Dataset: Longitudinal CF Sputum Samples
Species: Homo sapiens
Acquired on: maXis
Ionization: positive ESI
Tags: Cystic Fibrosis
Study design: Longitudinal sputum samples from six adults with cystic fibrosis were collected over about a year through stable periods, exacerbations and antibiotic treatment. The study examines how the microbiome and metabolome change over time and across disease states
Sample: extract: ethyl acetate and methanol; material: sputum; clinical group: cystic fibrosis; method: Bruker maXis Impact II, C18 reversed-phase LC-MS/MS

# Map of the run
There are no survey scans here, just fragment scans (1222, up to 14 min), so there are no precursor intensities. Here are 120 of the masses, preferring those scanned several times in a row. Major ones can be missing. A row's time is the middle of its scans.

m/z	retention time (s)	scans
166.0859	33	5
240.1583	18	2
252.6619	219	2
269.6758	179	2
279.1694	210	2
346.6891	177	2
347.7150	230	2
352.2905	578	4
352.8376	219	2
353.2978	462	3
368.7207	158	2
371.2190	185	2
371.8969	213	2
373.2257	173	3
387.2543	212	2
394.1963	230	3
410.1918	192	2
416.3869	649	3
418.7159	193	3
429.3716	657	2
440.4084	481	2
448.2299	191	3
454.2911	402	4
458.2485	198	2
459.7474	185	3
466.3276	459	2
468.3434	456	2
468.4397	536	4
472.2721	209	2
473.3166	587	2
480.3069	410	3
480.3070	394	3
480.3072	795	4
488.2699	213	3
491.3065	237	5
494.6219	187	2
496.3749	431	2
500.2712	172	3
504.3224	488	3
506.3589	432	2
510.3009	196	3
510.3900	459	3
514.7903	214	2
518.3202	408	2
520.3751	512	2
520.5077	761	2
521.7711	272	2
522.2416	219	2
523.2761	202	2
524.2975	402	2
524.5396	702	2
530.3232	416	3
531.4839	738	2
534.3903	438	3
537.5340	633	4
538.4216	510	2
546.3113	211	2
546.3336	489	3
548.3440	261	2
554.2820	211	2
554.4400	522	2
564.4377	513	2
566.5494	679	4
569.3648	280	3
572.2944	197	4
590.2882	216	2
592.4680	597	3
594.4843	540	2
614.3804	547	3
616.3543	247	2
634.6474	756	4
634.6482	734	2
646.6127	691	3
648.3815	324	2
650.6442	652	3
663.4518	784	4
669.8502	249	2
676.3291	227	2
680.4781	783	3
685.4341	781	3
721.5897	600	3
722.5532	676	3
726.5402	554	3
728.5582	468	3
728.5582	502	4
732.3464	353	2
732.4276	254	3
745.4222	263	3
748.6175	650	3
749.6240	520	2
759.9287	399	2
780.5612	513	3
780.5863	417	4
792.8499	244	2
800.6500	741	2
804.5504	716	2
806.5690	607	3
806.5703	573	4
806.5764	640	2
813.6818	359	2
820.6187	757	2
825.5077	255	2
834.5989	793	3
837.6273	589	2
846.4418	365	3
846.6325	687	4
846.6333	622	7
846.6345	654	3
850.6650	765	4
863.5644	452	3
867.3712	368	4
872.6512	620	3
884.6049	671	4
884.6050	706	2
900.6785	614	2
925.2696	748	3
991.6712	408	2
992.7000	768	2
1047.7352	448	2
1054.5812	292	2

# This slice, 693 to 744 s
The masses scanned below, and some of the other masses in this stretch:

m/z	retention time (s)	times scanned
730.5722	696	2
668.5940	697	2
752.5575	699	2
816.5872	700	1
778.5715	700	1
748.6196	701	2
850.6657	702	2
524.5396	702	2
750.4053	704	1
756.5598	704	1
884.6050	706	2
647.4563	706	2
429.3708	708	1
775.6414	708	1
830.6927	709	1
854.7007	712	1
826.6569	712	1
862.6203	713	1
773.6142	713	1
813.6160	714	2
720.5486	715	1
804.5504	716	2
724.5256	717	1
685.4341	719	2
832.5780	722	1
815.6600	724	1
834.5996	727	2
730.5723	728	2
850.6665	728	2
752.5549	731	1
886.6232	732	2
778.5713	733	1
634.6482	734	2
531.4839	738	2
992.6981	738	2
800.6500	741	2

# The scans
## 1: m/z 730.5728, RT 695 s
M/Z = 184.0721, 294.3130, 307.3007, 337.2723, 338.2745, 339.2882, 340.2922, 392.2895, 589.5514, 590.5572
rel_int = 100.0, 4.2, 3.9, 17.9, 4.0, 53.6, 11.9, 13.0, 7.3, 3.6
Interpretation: Composition C41H81NO7P+; not identified further.
Peaks:
  337.2723 C21H37O3+
  339.2882 C21H39O3+
  392.2895 C20H43NO4P+
  589.5514 C39H73O3+ (loss of C2H8NO4P)

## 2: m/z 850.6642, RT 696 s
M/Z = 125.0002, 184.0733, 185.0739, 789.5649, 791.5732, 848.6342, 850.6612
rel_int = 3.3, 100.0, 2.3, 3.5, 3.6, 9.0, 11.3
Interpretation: ether phosphatidylcholine; PC O-42:5; C50H92NO7P; [M+H]+. Only the total of carbons and double bonds is known.

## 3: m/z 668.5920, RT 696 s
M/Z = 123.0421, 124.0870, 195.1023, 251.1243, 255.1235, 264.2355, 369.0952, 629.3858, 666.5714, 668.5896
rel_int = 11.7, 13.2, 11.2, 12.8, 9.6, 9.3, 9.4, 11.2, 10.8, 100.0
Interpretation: Best ion formula, uncertain: C42H79NNaO3+. Another ion of the same compound would help confirm this.

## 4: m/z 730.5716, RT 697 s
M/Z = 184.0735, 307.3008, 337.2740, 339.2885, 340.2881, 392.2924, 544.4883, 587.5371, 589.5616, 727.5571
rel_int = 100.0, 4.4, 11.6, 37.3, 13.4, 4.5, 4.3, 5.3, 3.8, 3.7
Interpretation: Composition C41H81NO7P+; not identified further. Class: Glycerophospholipids.
Peaks:
  337.2740 C21H37O3+
  339.2885 C21H39O3+
  587.5371 C39H71O3+

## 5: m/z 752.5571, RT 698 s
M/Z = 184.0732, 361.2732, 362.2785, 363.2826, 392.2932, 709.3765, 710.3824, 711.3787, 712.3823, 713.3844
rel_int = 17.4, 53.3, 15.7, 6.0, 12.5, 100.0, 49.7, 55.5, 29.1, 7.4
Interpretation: Composition C41H80NNaO7P+; not identified further. Another ion of the same compound would help confirm this. Much of the strong signal is not assigned to this ion.

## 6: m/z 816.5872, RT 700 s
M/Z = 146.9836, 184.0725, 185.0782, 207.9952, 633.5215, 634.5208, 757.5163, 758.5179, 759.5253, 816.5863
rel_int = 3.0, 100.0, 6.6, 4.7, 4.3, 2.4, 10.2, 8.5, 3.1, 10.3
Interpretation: Best ion formula, uncertain: C46H84NNaO7P+.

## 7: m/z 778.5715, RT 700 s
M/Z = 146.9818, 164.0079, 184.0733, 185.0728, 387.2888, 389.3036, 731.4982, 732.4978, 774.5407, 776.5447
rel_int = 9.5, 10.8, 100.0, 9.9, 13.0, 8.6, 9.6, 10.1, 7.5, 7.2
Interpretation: Likely formula C45H80NO7P ([M+H]+, ion C45H81NO7P+). Class: Glycerophospholipids.
Peaks:
  387.2888 C25H39O3+
  389.3036 C25H41O3+

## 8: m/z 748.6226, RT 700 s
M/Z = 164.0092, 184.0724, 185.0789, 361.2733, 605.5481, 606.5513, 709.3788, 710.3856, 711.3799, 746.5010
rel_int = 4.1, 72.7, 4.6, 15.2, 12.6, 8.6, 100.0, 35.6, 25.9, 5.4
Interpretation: [M+H]+ of PC O-34:0, C42H86NO7P (rule-based lipid annotation).
Peaks:
  361.2733 C23H37O3+
  605.5481 C39H73O4+

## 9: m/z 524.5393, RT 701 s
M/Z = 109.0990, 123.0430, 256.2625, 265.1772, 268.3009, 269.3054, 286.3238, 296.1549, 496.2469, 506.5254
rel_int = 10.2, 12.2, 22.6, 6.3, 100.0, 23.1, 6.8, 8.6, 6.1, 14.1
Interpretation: Composition C34H70NO2+; not identified further.

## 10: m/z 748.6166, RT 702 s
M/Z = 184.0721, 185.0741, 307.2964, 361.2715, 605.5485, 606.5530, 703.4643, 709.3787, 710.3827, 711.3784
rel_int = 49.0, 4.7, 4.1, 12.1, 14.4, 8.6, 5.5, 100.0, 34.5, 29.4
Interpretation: Composition C42H87NO7P+; not identified further. Much of the strong signal is not assigned to this ion.

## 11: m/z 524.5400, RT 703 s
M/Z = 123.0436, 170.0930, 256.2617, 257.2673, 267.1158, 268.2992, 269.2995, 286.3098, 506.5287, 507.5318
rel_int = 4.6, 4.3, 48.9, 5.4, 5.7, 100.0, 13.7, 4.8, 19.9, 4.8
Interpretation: Likely formula C34H69NO2 ([M+H]+, ion C34H70NO2+).
Possible structures for C34H69NO2 [M+H]+ (probability):
  0.11 N-[(2S,3R)-3-hydroxyoctadecan-2-yl]hexadecanamide, CCCCCCCCCCCCCCCC(=O)NC(C)C(O)CCCCCCCCCCCCCCC
  0.89 none of these
Peaks:
  256.2617 C16H34NO+
  268.2992 C18H38N+
  286.3098 C18H40NO+
  506.5287 C34H68NO+ (loss of H2O)

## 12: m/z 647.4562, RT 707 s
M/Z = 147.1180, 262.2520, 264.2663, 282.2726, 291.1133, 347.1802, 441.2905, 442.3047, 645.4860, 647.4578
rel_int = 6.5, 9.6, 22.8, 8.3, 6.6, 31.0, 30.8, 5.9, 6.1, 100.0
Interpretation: Composition C42H64O3P+; not identified further. A better scan would help confirm this.

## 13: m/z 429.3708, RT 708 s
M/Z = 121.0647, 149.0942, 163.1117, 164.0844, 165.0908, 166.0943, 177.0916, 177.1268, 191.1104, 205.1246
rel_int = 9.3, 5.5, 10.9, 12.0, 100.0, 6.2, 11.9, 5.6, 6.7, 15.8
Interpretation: Composition C29H49O2+; not identified further. A better scan would help confirm this.
Peaks:
  121.0647 C8H9O+
  163.1117 C11H15O+
  165.0908 C10H13O2+
  177.1268 C12H17O+

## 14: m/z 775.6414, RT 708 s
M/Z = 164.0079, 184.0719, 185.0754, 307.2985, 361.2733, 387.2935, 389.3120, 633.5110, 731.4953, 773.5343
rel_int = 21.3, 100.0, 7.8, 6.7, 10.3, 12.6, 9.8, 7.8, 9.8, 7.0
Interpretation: Probably PC O-36:1, C44H88NO7P, as [M+H]+. What was isolated is the M+1 isotope of that ion.

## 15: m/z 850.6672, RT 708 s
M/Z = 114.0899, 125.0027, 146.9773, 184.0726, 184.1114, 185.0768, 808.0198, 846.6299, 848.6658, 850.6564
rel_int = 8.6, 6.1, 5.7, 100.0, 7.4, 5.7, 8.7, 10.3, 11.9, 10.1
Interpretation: Likely formula C50H92NO7P ([M+H]+, ion C50H93NO7P+).
Peaks:
  184.1114 C13H14N+
  850.6564 precursor

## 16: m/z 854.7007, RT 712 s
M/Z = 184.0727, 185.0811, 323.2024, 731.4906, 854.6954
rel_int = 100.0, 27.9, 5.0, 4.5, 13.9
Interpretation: Best ion formula, uncertain: C50H97NO7P+. A better scan would help confirm this.
Peaks:
  185.0811 C9H13O4+
  854.6954 precursor

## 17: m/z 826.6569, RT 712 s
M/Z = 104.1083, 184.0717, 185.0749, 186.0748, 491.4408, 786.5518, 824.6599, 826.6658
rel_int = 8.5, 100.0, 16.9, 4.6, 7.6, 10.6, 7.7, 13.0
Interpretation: Best ion formula, uncertain: C48H91NO7P+. What was isolated is the M+2 isotope of that ion.

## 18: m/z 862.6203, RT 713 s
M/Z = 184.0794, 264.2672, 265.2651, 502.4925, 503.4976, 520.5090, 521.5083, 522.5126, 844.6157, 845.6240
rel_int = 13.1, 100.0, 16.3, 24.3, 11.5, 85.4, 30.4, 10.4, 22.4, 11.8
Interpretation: Tentatively the lipid Hex2Cer 34:1;O2 (C46H87NO13, [M+H]+).
Peaks:
  264.2672 C18H34N+
  520.5090 C34H66NO2+
  844.6157 C46H86NO12+ (loss of H2O)
  845.6240 C46H87NO12+•

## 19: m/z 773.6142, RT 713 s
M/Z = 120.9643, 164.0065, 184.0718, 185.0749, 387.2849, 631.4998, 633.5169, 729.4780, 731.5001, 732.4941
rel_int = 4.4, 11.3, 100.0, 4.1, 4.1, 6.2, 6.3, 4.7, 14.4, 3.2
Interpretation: Probably SM 38:2;O3, C43H85N2O7P, as [M+H]+.
Peaks:
  633.5169 C36H74O6P+ (loss of C7H12N2O)

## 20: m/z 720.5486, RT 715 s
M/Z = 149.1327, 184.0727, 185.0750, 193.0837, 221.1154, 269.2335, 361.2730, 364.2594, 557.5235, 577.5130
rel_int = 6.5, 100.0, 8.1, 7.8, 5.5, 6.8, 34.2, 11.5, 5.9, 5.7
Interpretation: Tentatively the lipid PC 31:0 (C39H78NO8P, [M+H]+).
Peaks:
  149.1327 C11H17+
  361.2730 C23H37O3+
  364.2594 C18H39NO4P+

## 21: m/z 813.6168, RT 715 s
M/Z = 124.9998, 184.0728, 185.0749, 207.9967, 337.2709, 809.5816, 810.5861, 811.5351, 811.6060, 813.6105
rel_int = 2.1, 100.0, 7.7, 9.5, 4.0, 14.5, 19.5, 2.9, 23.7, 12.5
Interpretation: Lipid PC 38:3 (C46H86NO8P, [M+H]+); chains and positions are not fixed. What was isolated is the M+1 isotope of that ion.

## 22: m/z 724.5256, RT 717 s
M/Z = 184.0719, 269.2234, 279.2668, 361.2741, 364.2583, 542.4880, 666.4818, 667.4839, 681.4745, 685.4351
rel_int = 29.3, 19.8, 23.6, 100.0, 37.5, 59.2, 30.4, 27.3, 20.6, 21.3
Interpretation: Composition C41H75NO7P+; not identified further. Class: Glycerophospholipids.
Peaks:
  279.2668 C19H35O+
  361.2741 C23H37O3+
  364.2583 C18H39NO4P+
  666.4818 C38H69NO6P+ (loss of C3H6O)

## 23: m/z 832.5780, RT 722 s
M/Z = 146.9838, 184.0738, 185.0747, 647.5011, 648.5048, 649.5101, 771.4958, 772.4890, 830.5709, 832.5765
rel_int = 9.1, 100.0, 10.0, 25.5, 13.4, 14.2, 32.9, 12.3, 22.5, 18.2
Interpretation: Composition C48H83NO8P+; not identified further. A better scan would help confirm this.

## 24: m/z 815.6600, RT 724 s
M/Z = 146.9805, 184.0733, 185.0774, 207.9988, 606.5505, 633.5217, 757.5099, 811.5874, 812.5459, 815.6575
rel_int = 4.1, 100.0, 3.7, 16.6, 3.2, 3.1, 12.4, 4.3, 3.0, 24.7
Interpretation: Tentatively the lipid PC O-38:3 (C46H88NO7P, [M+NH4]+).

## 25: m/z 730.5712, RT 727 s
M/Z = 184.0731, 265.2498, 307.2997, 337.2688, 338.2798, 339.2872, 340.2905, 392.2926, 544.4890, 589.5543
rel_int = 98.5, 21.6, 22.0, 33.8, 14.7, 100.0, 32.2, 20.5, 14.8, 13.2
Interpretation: Composition C41H81NO7P+; not identified further.
Peaks:
  307.2997 C21H39O+
  338.2798 C17H41NO3P+
  339.2872 C21H39O3+
  589.5543 C39H73O3+ (loss of C2H8NO4P)

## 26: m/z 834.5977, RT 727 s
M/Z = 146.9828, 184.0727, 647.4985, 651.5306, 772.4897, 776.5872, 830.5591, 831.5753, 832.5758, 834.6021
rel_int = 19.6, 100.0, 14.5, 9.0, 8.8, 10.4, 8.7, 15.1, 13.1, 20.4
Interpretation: Probably PC 40:6, C48H84NO8P, as [M+H]+.
Peaks:
  146.9828 C4H4O4P+
  647.4985 C36H72O7P+ (loss of C12H13NO)
  834.6021 precursor

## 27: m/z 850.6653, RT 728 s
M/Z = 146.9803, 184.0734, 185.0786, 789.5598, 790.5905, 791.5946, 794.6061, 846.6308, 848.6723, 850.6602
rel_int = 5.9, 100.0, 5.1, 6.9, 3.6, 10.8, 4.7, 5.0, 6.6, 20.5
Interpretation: Probably PC O-42:5, C50H92NO7P, as [M+H]+.
Peaks:
  791.5946 C47H84O7P+ (loss of C3H9N)
  794.6061 C46H85NO7P+ (loss of C4H8)
  850.6602 precursor

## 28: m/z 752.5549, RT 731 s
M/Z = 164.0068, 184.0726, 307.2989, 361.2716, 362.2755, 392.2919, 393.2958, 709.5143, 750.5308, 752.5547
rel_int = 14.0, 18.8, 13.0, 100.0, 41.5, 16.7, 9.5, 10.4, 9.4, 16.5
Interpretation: Composition C43H79NO7P+; not identified further. Class: Glycerophospholipids.
Peaks:
  307.2989 C21H39O+
  361.2716 C23H37O3+
  709.5143 C41H74O7P+ (loss of C2H5N)
  752.5547 precursor

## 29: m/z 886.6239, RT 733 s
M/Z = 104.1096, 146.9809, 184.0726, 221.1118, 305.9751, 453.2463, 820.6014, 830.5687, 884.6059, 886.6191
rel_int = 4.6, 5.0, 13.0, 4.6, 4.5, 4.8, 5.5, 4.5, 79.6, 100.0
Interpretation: Best ion formula, uncertain: C46H89NNaO13+. Another ion of the same compound would help confirm this.

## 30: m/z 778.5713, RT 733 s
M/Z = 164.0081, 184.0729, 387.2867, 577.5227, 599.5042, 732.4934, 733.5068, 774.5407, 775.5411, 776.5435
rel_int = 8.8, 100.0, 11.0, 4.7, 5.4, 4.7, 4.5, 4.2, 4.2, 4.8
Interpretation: Best ion formula, uncertain: C45H81NO7P+.
Peaks:
  387.2867 C25H39O3+

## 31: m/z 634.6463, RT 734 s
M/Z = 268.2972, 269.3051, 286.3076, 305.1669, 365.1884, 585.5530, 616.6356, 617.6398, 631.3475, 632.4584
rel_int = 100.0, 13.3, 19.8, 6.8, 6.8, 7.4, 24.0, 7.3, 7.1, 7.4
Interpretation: Composition C42H84NO2+; not identified further.

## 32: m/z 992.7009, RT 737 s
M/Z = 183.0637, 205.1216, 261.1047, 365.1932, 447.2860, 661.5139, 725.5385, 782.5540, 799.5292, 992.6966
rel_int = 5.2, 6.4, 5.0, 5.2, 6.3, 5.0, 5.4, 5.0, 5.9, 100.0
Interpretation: Tentatively the lipid Hex2Cer 42:3;O2 (C54H99NO13, [M+Na]+). Another ion of the same compound would help confirm this.
Peaks:
  183.0637 C9H11O4+
  205.1216 C13H17O2+
  725.5385 C38H77O12+
  782.5540 C44H78O11+•
  992.6966 precursor

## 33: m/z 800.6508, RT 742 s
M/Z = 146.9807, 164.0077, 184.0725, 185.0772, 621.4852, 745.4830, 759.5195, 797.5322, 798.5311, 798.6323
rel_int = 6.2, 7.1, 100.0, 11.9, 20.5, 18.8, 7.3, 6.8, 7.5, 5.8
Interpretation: Likely formula C46H90NO7P ([M+H]+, ion C46H91NO7P+).
Peaks:
  621.4852 C34H70O7P+ (loss of C12H21N)

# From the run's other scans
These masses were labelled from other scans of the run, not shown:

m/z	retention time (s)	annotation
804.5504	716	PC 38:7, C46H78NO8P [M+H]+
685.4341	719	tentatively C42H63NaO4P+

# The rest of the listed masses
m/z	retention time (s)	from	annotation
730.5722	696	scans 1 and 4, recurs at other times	C41H81NO7P+ (perhaps background, or a peak's tail)
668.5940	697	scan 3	tentatively C42H79NNaO3+
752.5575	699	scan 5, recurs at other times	probably C41H80NNaO7P+ (the spectrum may be mixed) (perhaps background, or a peak's tail)
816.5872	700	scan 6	tentatively C46H84NNaO7P+
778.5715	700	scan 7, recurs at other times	probably C45H80NO7P [M+H]+ (perhaps background, or a peak's tail)
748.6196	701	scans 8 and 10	PC O-34:0, C42H86NO7P [M+H]+
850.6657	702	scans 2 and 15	PC O-42:5, C50H92NO7P [M+H]+
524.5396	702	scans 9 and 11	probably C34H69NO2 [M+H]+
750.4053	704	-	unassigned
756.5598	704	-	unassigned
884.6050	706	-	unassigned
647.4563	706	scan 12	probably C42H64O3P+
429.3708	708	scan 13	probably C29H49O2+
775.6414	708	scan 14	perhaps an isotope peak of C44H89NO7P+
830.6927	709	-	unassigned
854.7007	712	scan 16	tentatively C50H97NO7P+
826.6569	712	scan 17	perhaps an isotope peak of C48H91NO7P+
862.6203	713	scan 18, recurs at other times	tentatively Hex2Cer 34:1;O2, C46H87NO13 [M+H]+ (perhaps background, or a peak's tail)
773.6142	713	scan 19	likely SM 38:2;O3, C43H85N2O7P [M+H]+
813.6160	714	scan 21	perhaps an isotope peak of C46H87NO8P+
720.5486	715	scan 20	tentatively PC 31:0, C39H78NO8P [M+H]+
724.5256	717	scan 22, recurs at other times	C41H75NO7P+ (perhaps background, or a peak's tail)
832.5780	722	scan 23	probably C48H83NO8P+
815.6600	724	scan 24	tentatively PC O-38:3, C46H88NO7P [M+NH4]+
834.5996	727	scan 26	likely PC 40:6, C48H84NO8P [M+H]+
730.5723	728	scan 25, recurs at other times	C41H81NO7P+ (perhaps background, or a peak's tail)
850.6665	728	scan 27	likely PC O-42:5, C50H92NO7P [M+H]+
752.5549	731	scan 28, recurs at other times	C43H79NO7P+ (perhaps background, or a peak's tail)
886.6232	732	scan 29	tentatively C46H89NNaO13+
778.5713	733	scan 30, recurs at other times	tentatively C45H81NO7P+ (perhaps background, or a peak's tail)
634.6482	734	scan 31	probably C42H84NO2+
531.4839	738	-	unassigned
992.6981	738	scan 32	tentatively Hex2Cer 42:3;O2, C54H99NO13 [M+Na]+
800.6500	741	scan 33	probably C46H90NO7P [M+H]+